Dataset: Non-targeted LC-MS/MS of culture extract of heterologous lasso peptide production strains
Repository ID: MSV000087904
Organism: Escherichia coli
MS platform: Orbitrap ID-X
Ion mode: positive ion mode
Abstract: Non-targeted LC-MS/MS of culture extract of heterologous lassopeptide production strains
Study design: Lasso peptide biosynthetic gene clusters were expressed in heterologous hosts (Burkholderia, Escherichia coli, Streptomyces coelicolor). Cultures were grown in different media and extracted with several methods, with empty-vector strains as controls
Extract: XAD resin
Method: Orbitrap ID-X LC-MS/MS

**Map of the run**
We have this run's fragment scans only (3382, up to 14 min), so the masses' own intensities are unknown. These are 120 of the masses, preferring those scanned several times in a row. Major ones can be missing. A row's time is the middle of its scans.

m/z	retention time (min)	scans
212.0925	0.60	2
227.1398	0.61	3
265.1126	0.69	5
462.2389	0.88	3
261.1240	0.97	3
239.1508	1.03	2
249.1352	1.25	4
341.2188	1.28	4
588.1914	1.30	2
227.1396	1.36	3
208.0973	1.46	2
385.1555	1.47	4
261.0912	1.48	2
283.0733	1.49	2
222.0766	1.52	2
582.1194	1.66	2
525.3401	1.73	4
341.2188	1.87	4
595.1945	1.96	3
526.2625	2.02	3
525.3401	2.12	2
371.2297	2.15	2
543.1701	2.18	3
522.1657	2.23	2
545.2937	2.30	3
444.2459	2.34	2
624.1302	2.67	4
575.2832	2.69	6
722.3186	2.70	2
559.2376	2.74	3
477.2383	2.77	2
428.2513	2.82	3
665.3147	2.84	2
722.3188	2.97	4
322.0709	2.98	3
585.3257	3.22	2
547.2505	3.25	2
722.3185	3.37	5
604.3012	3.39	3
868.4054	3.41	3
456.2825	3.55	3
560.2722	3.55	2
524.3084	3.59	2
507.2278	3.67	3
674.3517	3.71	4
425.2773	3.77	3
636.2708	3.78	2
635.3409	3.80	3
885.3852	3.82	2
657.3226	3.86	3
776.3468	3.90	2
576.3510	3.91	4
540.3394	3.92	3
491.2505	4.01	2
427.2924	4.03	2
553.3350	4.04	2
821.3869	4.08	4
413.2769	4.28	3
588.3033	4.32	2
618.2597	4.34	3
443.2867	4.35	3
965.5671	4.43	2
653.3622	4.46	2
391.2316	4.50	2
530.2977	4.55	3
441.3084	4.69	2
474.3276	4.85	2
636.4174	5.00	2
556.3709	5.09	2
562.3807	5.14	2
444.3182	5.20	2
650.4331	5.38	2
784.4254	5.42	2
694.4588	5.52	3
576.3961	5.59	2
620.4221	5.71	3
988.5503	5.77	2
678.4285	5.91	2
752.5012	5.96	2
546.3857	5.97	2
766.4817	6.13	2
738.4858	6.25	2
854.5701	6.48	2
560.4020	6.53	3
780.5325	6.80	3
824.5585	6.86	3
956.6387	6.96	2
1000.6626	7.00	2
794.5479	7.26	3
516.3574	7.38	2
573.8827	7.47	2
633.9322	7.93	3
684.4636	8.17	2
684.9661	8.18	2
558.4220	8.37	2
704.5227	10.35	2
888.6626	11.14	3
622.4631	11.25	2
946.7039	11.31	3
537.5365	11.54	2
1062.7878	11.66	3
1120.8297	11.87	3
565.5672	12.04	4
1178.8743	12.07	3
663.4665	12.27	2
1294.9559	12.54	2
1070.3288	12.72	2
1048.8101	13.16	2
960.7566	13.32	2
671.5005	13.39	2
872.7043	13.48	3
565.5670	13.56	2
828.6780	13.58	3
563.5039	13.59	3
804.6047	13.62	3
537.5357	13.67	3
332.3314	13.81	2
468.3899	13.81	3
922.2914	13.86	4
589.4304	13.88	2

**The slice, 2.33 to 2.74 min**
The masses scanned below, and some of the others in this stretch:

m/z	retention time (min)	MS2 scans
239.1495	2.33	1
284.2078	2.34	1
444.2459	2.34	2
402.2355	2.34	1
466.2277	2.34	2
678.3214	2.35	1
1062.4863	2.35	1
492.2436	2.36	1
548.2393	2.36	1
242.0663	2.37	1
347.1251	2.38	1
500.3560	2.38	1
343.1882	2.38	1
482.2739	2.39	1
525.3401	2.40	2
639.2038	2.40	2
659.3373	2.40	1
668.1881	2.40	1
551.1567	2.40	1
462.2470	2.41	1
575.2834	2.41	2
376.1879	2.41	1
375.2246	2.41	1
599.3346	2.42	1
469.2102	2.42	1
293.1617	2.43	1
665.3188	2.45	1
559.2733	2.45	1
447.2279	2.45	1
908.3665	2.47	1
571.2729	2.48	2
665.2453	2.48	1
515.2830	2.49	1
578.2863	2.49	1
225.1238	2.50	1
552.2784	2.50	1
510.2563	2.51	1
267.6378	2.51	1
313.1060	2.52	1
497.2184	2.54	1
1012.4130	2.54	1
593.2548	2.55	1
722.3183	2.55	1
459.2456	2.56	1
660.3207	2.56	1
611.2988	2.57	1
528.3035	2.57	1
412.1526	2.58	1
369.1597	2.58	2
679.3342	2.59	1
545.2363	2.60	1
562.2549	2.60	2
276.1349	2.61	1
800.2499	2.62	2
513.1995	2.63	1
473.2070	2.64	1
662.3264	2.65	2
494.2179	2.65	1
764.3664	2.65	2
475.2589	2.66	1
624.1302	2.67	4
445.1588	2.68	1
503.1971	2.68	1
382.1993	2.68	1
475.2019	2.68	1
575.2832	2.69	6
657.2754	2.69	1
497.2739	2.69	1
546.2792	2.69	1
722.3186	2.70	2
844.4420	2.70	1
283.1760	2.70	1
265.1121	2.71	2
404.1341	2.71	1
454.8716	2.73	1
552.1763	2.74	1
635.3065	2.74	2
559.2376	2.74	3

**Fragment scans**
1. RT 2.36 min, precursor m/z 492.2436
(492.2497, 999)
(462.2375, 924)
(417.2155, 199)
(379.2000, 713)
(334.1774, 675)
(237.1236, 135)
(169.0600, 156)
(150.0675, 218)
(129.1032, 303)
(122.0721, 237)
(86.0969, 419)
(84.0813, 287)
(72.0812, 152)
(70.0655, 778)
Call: Low-mass fragments fit 86.0969 C5H12N+, 84.0813 C5H10N+, 72.0812 C4H10N+, 70.0655 C4H8N+. Commonly read as 86.0969 (leucine or isoleucine immonium), 84.0813 (lysine or pipecolate immonium), 70.0655 (proline immonium), though other structures fit.

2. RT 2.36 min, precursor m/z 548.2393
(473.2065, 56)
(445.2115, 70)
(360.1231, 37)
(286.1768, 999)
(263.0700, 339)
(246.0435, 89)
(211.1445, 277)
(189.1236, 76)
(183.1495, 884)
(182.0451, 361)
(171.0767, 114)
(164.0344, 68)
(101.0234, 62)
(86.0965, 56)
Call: Ion formula probably C22H38N5O9S+. Confidence 0.56.
Peaks:
  86.0965 C5H12N+
  101.0234 C4H5O3+
  164.0344 C8H6NO3+
  171.0767 C7H11N2O3+
  182.0451 C8H8NO4+
  183.1495 C10H19N2O+
  189.1236 C8H17N2O3+
  211.1445 C11H19N2O2+
  286.1768 C13H24N3O4+
  445.2115 C19H33N4O6S+
  473.2065 C20H33N4O7S+ (loss of C2H5NO2)

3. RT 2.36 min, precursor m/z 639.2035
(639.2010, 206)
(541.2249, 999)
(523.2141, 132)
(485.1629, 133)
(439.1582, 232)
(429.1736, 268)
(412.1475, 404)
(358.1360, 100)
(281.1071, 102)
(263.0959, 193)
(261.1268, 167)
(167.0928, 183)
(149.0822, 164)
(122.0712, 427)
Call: Mass differences fit H3PO4 to 541.2249. Low-mass fragments fit 167.0928 C7H11N4O+, 149.0822 C7H9N4+, 122.0712 C6H8N3+.

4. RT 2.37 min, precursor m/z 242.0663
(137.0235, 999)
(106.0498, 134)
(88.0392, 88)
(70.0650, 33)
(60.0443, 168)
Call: [M+H]+ of C10H11NO6; best candidate, uncertain: N-(2,3-Dihydroxybenzoyl)-serine, O=C(NC(CO)C(=O)O)c1cccc(O)c1O. Confidence 0.51. Class: Carboxylic acids and derivatives.
Peaks:
  60.0443 C2H6NO+
  88.0392 C3H6NO2+
  106.0498 C3H8NO3+
  137.0235 C7H5O3+
Chance of each structure for C10H11NO6 [M+H]+:
  N-(2,3-Dihydroxybenzoyl)-serine, O=C(NC(CO)C(=O)O)c1cccc(O)c1O (51%)
  2-[(2,4-dihydroxybenzoyl)amino]-3-hydroxypropanoic acid, O=C(NC(CO)C(=O)O)c1ccc(O)cc1O (14%)
  2-[(2,6-dihydroxybenzoyl)amino]-3-hydroxypropanoic acid, O=C(NC(CO)C(=O)O)c1c(O)cccc1O (7%)
  not listed (28%)

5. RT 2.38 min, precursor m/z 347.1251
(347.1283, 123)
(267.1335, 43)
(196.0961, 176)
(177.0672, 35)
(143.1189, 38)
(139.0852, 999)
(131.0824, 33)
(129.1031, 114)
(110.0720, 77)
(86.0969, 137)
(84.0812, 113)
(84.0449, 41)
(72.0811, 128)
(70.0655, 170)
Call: Low-mass fragments fit 86.0969 C5H12N+, 84.0812 C5H10N+, 72.0811 C4H10N+, 70.0655 C4H8N+. Commonly read as 70.0655 (proline immonium), though other structures fit.

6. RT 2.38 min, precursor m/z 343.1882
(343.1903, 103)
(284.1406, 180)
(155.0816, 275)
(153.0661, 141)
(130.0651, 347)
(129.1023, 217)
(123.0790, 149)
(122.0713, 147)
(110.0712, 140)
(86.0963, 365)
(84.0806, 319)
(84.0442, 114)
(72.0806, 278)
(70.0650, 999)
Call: [M+H]+ of C17H22N6O2; a weak lead is NC(N)=NCCCC1NC(=O)C(Cc2c[nH]c3ccccc23)NC1=O or something close to it. Confidence 0.57. Class: Indoles and derivatives. This scan alone may not settle the call.
Peaks:
  70.0650 C4H8N+
  72.0806 C4H10N+
  84.0442 C4H6NO+
  84.0806 C5H10N+
  86.0963 C5H12N+
  110.0712 C5H8N3+
  122.0713 C6H8N3+
  123.0790 C6H9N3+•
  129.1023 C6H13N2O+
  130.0651 C9H8N+
  153.0661 C7H9N2O2+
  155.0816 C7H11N2O2+
  284.1406 C16H18N3O2+ (loss of CH5N3)
  343.1903 precursor

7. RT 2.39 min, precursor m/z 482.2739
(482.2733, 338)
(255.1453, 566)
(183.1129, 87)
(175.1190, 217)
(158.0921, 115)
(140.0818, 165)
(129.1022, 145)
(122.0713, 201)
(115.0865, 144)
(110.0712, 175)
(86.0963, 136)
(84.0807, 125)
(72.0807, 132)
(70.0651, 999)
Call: Ion C21H36N7O6+, likely [M+H]+ of C21H35N7O6; structure open. Confidence 0.87.
Peaks:
  70.0651 C4H8N+
  72.0807 C4H10N+
  84.0807 C5H10N+
  86.0963 C5H12N+
  110.0712 C5H8N3+
  115.0865 C5H11N2O+
  122.0713 C6H8N3+
  129.1022 C6H13N2O+
  140.0818 C6H10N3O+
  158.0921 C6H12N3O2+
  175.1190 C6H15N4O2+
  183.1129 C9H15N2O2+
  255.1453 C11H19N4O3+
  482.2733 precursor

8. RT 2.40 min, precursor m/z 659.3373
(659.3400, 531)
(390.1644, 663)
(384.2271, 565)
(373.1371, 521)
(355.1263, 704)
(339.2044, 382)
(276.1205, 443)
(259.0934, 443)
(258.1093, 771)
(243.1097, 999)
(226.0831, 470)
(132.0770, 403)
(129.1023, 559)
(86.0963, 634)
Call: Low-mass fragments fit 129.1023 C6H13N2O+, 86.0963 C5H12N+. Commonly read as 86.0963 (leucine or isoleucine immonium), though other structures fit.

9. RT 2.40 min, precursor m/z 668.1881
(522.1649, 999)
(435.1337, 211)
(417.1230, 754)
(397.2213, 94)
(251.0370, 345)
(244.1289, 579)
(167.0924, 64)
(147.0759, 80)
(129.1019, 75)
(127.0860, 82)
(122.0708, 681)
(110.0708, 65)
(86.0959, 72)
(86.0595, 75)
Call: Low-mass fragments fit 147.0759 C5H11N2O3+, 122.0708 C6H8N3+, 110.0708 C5H8N3+, 86.0959 C5H12N+, 86.0595 C4H8NO+.

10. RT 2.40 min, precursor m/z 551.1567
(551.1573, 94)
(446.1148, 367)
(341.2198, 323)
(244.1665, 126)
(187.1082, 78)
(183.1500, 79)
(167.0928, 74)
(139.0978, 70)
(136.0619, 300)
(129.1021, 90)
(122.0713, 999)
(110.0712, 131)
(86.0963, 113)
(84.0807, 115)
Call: Low-mass fragments fit 167.0928 C7H11N4O+, 139.0978 C6H11N4+, 136.0619 C5H6N5+, 129.1021 C6H13N2O+, 122.0713 C6H8N3+, 110.0712 C5H8N3+, 86.0963 C5H12N+, 84.0807 C5H10N+. Commonly read as 136.0619 (protonated adenine), though other structures fit.

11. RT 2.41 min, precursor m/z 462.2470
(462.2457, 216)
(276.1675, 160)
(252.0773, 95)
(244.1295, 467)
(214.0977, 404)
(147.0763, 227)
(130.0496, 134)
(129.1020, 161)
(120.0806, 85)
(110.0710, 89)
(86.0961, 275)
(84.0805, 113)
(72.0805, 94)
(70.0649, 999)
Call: Low-mass fragments fit 147.0763 C5H11N2O3+, 130.0496 C5H8NO3+, 129.1020 C6H13N2O+, 120.0806 C8H10N+, 110.0710 C5H8N3+, 86.0961 C5H12N+, 84.0805 C5H10N+, 72.0805 C4H10N+, 70.0649 C4H8N+. Commonly read as 86.0961 (leucine or isoleucine immonium), 70.0649 (proline immonium), though other structures fit.

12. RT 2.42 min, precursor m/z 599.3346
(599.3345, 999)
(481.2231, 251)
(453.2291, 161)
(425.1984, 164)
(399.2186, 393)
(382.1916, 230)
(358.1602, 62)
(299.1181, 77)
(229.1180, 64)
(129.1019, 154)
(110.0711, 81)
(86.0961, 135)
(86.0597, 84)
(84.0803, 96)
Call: Low-mass fragments fit 110.0711 C5H8N3+, 86.0961 C5H12N+, 86.0597 C4H8NO+, 84.0803 C5H10N+. Commonly read as 110.0711 (histidine immonium), 86.0961 (leucine or isoleucine immonium), 84.0803 (lysine or pipecolate immonium), though other structures fit.

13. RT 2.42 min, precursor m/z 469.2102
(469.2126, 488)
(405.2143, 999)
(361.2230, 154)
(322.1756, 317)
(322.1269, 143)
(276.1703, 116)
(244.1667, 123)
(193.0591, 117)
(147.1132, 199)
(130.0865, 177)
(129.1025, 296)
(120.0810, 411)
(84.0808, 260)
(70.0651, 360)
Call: Ion C19H34N4NaO6S+, likely [M+Na]+ of C19H34N4O6S; structure open. This ion alone may not settle the call. Confidence 0.80.
Peaks:
  70.0651 C4H8N+
  84.0808 C5H10N+
  120.0810 C8H10N+
  129.1025 C6H13N2O+
  130.0865 C6H12NO2+
  147.1132 C6H15N2O2+
  193.0591 C7H10N2NaO3+
  276.1703 C15H22N3O2+
  322.1269 C14H21NNaO6+
  322.1756 C16H24N3O4+
  469.2126 precursor

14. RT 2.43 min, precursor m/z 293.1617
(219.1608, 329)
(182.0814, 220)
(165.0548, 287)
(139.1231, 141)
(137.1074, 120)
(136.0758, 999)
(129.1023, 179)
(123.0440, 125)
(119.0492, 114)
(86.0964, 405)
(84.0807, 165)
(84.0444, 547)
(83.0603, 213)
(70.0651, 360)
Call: The ion is C14H21N4O3+. This scan alone may not settle the call. Confidence 0.93.
Peaks:
  70.0651 C4H8N+
  83.0603 C4H7N2+
  84.0444 C4H6NO+
  84.0807 C5H10N+
  86.0964 C5H12N+
  119.0492 C8H7O+
  123.0440 C7H7O2+
  129.1023 C6H13N2O+
  136.0758 C8H10NO+
  137.1074 C8H13N2+
  139.1231 C8H15N2+
  165.0548 C9H9O3+
  182.0814 C9H12NO3+
  219.1608 C12H19N4+ (loss of C2H2O3)

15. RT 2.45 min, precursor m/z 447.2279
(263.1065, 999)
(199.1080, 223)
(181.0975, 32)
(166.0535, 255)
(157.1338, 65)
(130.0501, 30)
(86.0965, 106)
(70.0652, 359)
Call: Appears at about the same time as scan 13, and the two masses fit one molecule, C19H34N4O6S, as [M+Na]+ there and [M+H]+ here. Without that clue: Reads as magnesium adduct ion (MgC15H36N4O8Na+). Confidence 0.65.

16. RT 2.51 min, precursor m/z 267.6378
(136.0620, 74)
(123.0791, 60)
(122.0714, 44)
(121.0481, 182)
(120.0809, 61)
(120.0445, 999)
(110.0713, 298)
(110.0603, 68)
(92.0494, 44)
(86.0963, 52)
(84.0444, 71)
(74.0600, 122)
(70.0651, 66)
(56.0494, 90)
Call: Low-mass fragments fit 56.0494 C3H6N+.

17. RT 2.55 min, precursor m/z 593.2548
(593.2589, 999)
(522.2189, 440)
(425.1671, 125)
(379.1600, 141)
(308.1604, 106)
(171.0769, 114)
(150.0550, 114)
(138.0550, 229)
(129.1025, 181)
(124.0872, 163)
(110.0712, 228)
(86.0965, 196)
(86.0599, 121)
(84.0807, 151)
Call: Low-mass fragments fit 171.0769 C7H11N2O3+, 138.0550 C7H8NO2+, 129.1025 C6H13N2O+, 110.0712 C5H8N3+, 86.0965 C5H12N+, 86.0599 C4H8NO+, 84.0807 C5H10N+. Commonly read as 110.0712 (histidine immonium), 86.0965 (leucine or isoleucine immonium), 84.0807 (lysine or pipecolate immonium), though other structures fit.

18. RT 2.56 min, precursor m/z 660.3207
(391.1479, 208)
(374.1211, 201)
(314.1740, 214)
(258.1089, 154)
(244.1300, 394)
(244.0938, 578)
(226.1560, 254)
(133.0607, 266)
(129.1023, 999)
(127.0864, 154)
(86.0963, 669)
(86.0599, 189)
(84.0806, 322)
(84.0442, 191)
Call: Ion C27H46N7O12+, likely [M+H]+ of C27H45N7O12; structure open. Confidence 0.90. Class: Polypeptides.
Peaks:
  84.0442 C4H6NO+
  84.0806 C5H10N+
  86.0599 C4H8NO+
  86.0963 C5H12N+
  127.0864 C6H11N2O+
  129.1023 C6H13N2O+
  133.0607 C4H9N2O3+

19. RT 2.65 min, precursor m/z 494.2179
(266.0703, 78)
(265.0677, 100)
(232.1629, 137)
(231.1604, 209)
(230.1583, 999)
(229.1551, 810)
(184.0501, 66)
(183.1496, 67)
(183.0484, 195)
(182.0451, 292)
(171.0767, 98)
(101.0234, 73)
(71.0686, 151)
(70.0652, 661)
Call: Low-mass fragments fit 171.0767 C7H11N2O3+, 101.0234 C4H5O3+, 70.0652 C4H8N+. Commonly read as 70.0652 (proline immonium), though other structures fit.

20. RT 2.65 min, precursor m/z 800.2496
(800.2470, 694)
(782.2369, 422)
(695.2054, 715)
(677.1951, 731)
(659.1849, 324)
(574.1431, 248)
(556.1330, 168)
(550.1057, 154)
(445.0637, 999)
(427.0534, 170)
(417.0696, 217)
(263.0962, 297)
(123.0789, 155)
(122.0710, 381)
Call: Mass differences fit H2O to 782.2369. Low-mass fragments fit 122.0710 C6H8N3+.

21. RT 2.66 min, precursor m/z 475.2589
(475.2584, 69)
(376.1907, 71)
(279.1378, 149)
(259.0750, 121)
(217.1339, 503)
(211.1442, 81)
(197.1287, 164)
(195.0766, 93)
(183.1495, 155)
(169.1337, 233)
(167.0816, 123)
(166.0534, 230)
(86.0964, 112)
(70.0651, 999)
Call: Low-mass fragments fit 169.1337 C9H17N2O+, 167.0816 C8H11N2O2+, 86.0964 C5H12N+, 70.0651 C4H8N+. Commonly read as 70.0651 (proline immonium), though other structures fit. Ranked ion formulas (unconfirmed): C21H39N4O6S+, score 0.18.

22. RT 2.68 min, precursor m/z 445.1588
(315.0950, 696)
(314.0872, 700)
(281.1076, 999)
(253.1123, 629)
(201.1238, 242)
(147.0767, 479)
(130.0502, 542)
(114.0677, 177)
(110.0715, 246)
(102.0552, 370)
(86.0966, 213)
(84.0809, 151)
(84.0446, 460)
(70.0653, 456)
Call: Ion formula probably C16H26N6O7P+. This ion alone may not settle the call. Confidence 0.51.
Peaks:
  70.0653 C4H8N+
  84.0446 C4H6NO+
  84.0809 C5H10N+
  86.0966 C5H12N+
  102.0552 C4H8NO2+
  110.0715 C5H8N3+
  130.0502 C5H8NO3+
  147.0767 C5H11N2O3+
  201.1238 C9H17N2O3+

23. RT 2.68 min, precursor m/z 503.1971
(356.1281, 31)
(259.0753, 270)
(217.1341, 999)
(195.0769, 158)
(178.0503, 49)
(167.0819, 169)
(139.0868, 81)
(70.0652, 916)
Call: Low-mass fragments fit 167.0819 C8H11N2O2+, 139.0868 C7H11N2O+, 70.0652 C4H8N+. Commonly read as 70.0652 (proline immonium), though other structures fit. Ranked ion formulas (unconfirmed): C32H27N2O4+, score 0.22.

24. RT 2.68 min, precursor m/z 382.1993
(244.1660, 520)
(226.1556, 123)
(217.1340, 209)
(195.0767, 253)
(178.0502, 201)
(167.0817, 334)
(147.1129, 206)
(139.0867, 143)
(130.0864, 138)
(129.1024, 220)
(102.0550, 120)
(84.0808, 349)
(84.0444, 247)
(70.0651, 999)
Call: Low-mass fragments fit 167.0817 C8H11N2O2+, 147.1129 C6H15N2O2+, 139.0867 C7H11N2O+, 130.0864 C6H12NO2+, 129.1024 C6H13N2O+, 102.0550 C4H8NO2+, 84.0808 C5H10N+, 84.0444 C4H6NO+, 70.0651 C4H8N+. Commonly read as 84.0808 (lysine or pipecolate immonium), 84.0444 (glutamate or glutamine fragment), 70.0651 (proline immonium), though other structures fit.

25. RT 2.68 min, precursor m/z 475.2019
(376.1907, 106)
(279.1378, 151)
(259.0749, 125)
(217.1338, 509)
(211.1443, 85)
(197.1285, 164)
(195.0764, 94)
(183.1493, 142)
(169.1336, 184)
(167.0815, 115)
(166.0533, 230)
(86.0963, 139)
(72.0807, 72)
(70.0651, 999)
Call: Ion formula probably C23H31N4O5S+. Confidence 0.56.
Peaks:
  70.0651 C4H8N+
  72.0807 C4H10N+
  86.0963 C5H12N+
  166.0533 C5H12NO3S+
  167.0815 C8H11N2O2+
  169.1336 C9H17N2O+
  183.1493 C10H19N2O+
  195.0764 C9H11N2O3+
  197.1285 C10H17N2O2+
  211.1443 C11H19N2O2+
  217.1338 C13H17N2O+
  376.1907 C22H24N4O2+•

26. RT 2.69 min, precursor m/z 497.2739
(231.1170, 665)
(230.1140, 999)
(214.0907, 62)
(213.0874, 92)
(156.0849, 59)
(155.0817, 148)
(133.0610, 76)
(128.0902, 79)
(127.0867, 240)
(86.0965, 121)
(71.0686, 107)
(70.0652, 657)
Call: [M+H]+ of C22H36N6O7; a weak lead is CCC(C)C(NC(=O)C1CCCN1C(=O)CN)C(=O)N1CCCC1C(=O)NC(CC(N)=O)C(=O)O or something close to it. Confidence 0.52. Class: Polypeptides.
Peaks:
  70.0652 C4H8N+
  86.0965 C5H12N+
  127.0867 C6H11N2O+
  133.0610 C4H9N2O3+
  155.0817 C7H11N2O2+
  230.1140 C9H16N3O4+
  231.1170 C18H15+
Chance of each structure for C22H36N6O7 [M+H]+:
  CCC(C)C(NC(=O)C1CCCN1C(=O)CN)C(=O)N1CCCC1C(=O)NC(CC(N)=O)C(=O)O (20%)
  CC(C)CC(NC(=O)C1CCCN1C(=O)CN)C(=O)N1CCCC1C(=O)NC(CC(N)=O)C(=O)O (in silico) (6%)
  not listed (74%)

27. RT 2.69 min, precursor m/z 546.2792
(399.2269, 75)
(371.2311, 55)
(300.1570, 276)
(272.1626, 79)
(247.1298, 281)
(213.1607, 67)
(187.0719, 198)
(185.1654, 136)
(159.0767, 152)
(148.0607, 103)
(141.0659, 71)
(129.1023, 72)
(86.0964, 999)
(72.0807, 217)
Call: Ion C23H40N5O10+, likely [M+H]+ of C23H39N5O10; structure open. Confidence 0.96. Class: Carboxylic acids and derivatives.
Peaks:
  72.0807 C4H10N+
  86.0964 C5H12N+
  129.1023 C6H13N2O+
  141.0659 C6H9N2O2+
  148.0607 C5H10NO4+
  159.0767 C6H11N2O3+
  185.1654 C10H21N2O+
  187.0719 C7H11N2O4+
  213.1607 C11H21N2O2+
  247.1298 C10H19N2O5+
Chance of each structure for C23H39N5O10 [M+H]+:
  CCC(C)C(NC(=O)C(CCC(=O)O)NC(=O)CN)C(=O)NC(C(=O)NC(CCC(=O)O)C(=O)O)C(C)C (in silico) (13%)
  not listed (87%)

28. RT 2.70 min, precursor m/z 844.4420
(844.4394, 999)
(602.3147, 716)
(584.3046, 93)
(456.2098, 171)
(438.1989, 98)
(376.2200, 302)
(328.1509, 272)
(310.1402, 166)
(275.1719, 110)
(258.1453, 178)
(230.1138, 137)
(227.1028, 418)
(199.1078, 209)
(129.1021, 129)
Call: Ion formula probably C36H62N9O14+. Confidence 0.68.
Peaks:
  129.1021 C6H13N2O+
  199.1078 C9H15N2O3+
  227.1028 C10H15N2O4+
  230.1138 C9H16N3O4+
  844.4394 precursor

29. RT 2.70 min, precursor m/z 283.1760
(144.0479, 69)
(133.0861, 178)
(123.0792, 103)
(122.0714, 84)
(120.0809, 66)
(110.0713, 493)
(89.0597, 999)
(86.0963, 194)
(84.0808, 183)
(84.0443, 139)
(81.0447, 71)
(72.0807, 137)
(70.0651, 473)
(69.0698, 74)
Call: Low-mass fragments fit 122.0714 C6H8N3+, 120.0809 C8H10N+, 110.0713 C5H8N3+, 89.0597 C4H9O2+, 86.0963 C5H12N+, 84.0808 C5H10N+, 84.0443 C4H6NO+, 81.0447 C4H5N2+, 72.0807 C4H10N+, 70.0651 C4H8N+, 69.0698 C5H9+. Commonly read as 110.0713 (histidine immonium), 89.0597 (polyethylene glycol unit), 86.0963 (leucine or isoleucine immonium), though other structures fit.

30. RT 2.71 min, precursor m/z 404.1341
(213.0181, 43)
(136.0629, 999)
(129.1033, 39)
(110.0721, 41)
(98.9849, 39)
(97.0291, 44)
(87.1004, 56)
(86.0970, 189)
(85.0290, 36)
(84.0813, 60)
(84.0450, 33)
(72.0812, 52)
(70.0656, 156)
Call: Ion C14H23N5O7P+, likely [M+H]+ of C14H22N5O7P; structure open. Confidence 0.97.
Peaks:
  70.0656 C4H8N+
  72.0812 C4H10N+
  84.0813 C5H10N+
  86.0970 C5H12N+
  97.0291 C5H5O2+
Chance of each structure for C14H22N5O7P [M+H]+:
  B-Factor, CCCCOP(=O)(O)OC1C(CO)OC(n2cnc3c(N)ncnc32)C1O (27%)
  CCCCOC1C(OP(=O)(O)O)C(CO)OC1n1cnc2c(N)ncnc21 (in silico) (4%)
  CCCCOP(=O)(O)OC1C(O)C(CO)OC1n1cnc2c(N)ncnc21 (in silico) (3%)
  not listed (66%)

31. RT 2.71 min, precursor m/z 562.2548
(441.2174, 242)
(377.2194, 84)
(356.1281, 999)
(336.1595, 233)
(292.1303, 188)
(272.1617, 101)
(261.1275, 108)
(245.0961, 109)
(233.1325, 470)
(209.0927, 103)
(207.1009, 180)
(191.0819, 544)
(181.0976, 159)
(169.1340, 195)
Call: Ion C23H40N5O9S+, likely [M+H]+ of C23H39N5O9S; structure open. Confidence 0.82. Class: Polypeptides.
Peaks:
  169.1340 C9H17N2O+
  181.0976 C9H13N2O2+
  191.0819 C10H11N2O2+
  207.1009 C12H15O3+
  209.0927 C10H13N2O3+
  356.1281 C15H22N3O5S+
  377.2194 C19H29N4O4+
  441.2174 C20H33N4O5S+

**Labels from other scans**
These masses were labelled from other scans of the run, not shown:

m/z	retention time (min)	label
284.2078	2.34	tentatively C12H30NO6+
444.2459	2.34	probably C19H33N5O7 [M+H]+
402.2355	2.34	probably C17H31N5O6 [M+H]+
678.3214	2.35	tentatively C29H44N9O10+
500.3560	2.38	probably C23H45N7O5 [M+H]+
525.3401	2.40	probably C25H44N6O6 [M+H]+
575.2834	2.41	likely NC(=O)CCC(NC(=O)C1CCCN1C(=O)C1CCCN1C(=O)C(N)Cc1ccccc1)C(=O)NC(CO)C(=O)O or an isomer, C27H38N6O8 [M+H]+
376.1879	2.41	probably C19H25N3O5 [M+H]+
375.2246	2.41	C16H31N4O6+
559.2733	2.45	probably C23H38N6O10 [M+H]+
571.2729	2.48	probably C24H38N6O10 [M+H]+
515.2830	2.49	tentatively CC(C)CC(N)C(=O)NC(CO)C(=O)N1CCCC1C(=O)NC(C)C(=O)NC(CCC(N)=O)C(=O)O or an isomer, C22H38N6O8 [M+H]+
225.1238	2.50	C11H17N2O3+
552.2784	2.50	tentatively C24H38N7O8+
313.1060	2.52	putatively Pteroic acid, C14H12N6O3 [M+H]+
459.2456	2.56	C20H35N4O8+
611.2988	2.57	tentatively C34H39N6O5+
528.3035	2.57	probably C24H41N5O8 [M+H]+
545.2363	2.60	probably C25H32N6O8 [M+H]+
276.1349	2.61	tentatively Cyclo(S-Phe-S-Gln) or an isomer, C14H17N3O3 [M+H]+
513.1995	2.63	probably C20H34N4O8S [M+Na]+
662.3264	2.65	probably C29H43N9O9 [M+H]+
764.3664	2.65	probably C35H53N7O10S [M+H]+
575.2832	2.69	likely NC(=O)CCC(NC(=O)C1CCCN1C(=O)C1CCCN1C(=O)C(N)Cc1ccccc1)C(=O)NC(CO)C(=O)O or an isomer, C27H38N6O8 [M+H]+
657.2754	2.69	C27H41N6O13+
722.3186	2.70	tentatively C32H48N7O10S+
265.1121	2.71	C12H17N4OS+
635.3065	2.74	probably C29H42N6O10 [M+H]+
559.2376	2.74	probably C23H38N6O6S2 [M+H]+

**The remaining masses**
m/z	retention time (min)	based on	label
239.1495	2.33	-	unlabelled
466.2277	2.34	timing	probably [M+Na]+ of the molecule that gives 444.2459 (C19H33N5O7)
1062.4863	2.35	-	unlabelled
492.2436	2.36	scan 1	unlabelled
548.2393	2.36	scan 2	tentatively C22H38N5O9S+
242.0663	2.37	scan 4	tentatively N-(2,3-Dihydroxybenzoyl)-serine, C10H11NO6 [M+H]+
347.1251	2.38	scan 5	unlabelled
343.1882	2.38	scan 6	tentatively NC(N)=NCCCC1NC(=O)C(Cc2c[nH]c3ccccc23)NC1=O or an isomer, C17H22N6O2 [M+H]+
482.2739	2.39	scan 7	probably C21H35N7O6 [M+H]+
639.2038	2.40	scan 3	unlabelled
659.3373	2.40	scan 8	unlabelled
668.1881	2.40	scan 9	unlabelled
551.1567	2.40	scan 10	unlabelled
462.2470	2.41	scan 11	unlabelled
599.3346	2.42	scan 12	unlabelled
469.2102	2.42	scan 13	probably C19H34N4O6S [M+Na]+
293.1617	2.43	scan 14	probably C14H21N4O3+
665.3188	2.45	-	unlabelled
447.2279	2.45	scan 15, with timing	probably [M+H]+ of the molecule that gives 469.2102 (C19H34N4O6S)
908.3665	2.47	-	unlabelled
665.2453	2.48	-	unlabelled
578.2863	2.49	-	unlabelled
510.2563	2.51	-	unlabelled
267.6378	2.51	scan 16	unlabelled
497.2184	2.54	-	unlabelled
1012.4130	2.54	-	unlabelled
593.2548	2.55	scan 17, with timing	probably [M+Na]+ of the molecule that gives 571.2729 (C24H38N6O10)
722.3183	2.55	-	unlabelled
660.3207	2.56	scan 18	probably C27H45N7O12 [M+H]+
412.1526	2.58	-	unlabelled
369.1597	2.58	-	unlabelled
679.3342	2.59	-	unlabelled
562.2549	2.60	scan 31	probably C23H39N5O9S [M+H]+
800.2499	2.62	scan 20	unlabelled
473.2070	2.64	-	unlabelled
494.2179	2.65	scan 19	unlabelled
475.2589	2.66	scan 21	unlabelled
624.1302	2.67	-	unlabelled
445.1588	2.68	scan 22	tentatively C16H26N6O7P+
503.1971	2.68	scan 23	unlabelled
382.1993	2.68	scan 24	unlabelled
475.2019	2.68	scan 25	tentatively C23H31N4O5S+
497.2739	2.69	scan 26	tentatively CCC(C)C(NC(=O)C1CCCN1C(=O)CN)C(=O)N1CCCC1C(=O)NC(CC(N)=O)C(=O)O or an isomer, C22H36N6O7 [M+H]+
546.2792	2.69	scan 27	probably C23H39N5O10 [M+H]+
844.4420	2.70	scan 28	tentatively C36H62N9O14+
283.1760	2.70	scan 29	unlabelled
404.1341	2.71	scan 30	probably C14H22N5O7P [M+H]+
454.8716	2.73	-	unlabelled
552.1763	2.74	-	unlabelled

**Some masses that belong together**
- At 2.34 min, 2 masses probably come from one molecule, C19H33N5O7: 444.2459 [M+H]+ and 466.2277 [M+Na]+.
- At 2.42 min, 2 masses probably come from one molecule, C19H34N4O6S: 469.2102 [M+Na]+ and 447.2279 [M+H]+.
- At 2.48 min, 2 masses probably come from one molecule, C24H38N6O10: 571.2729 [M+H]+ and 593.2548 [M+Na]+.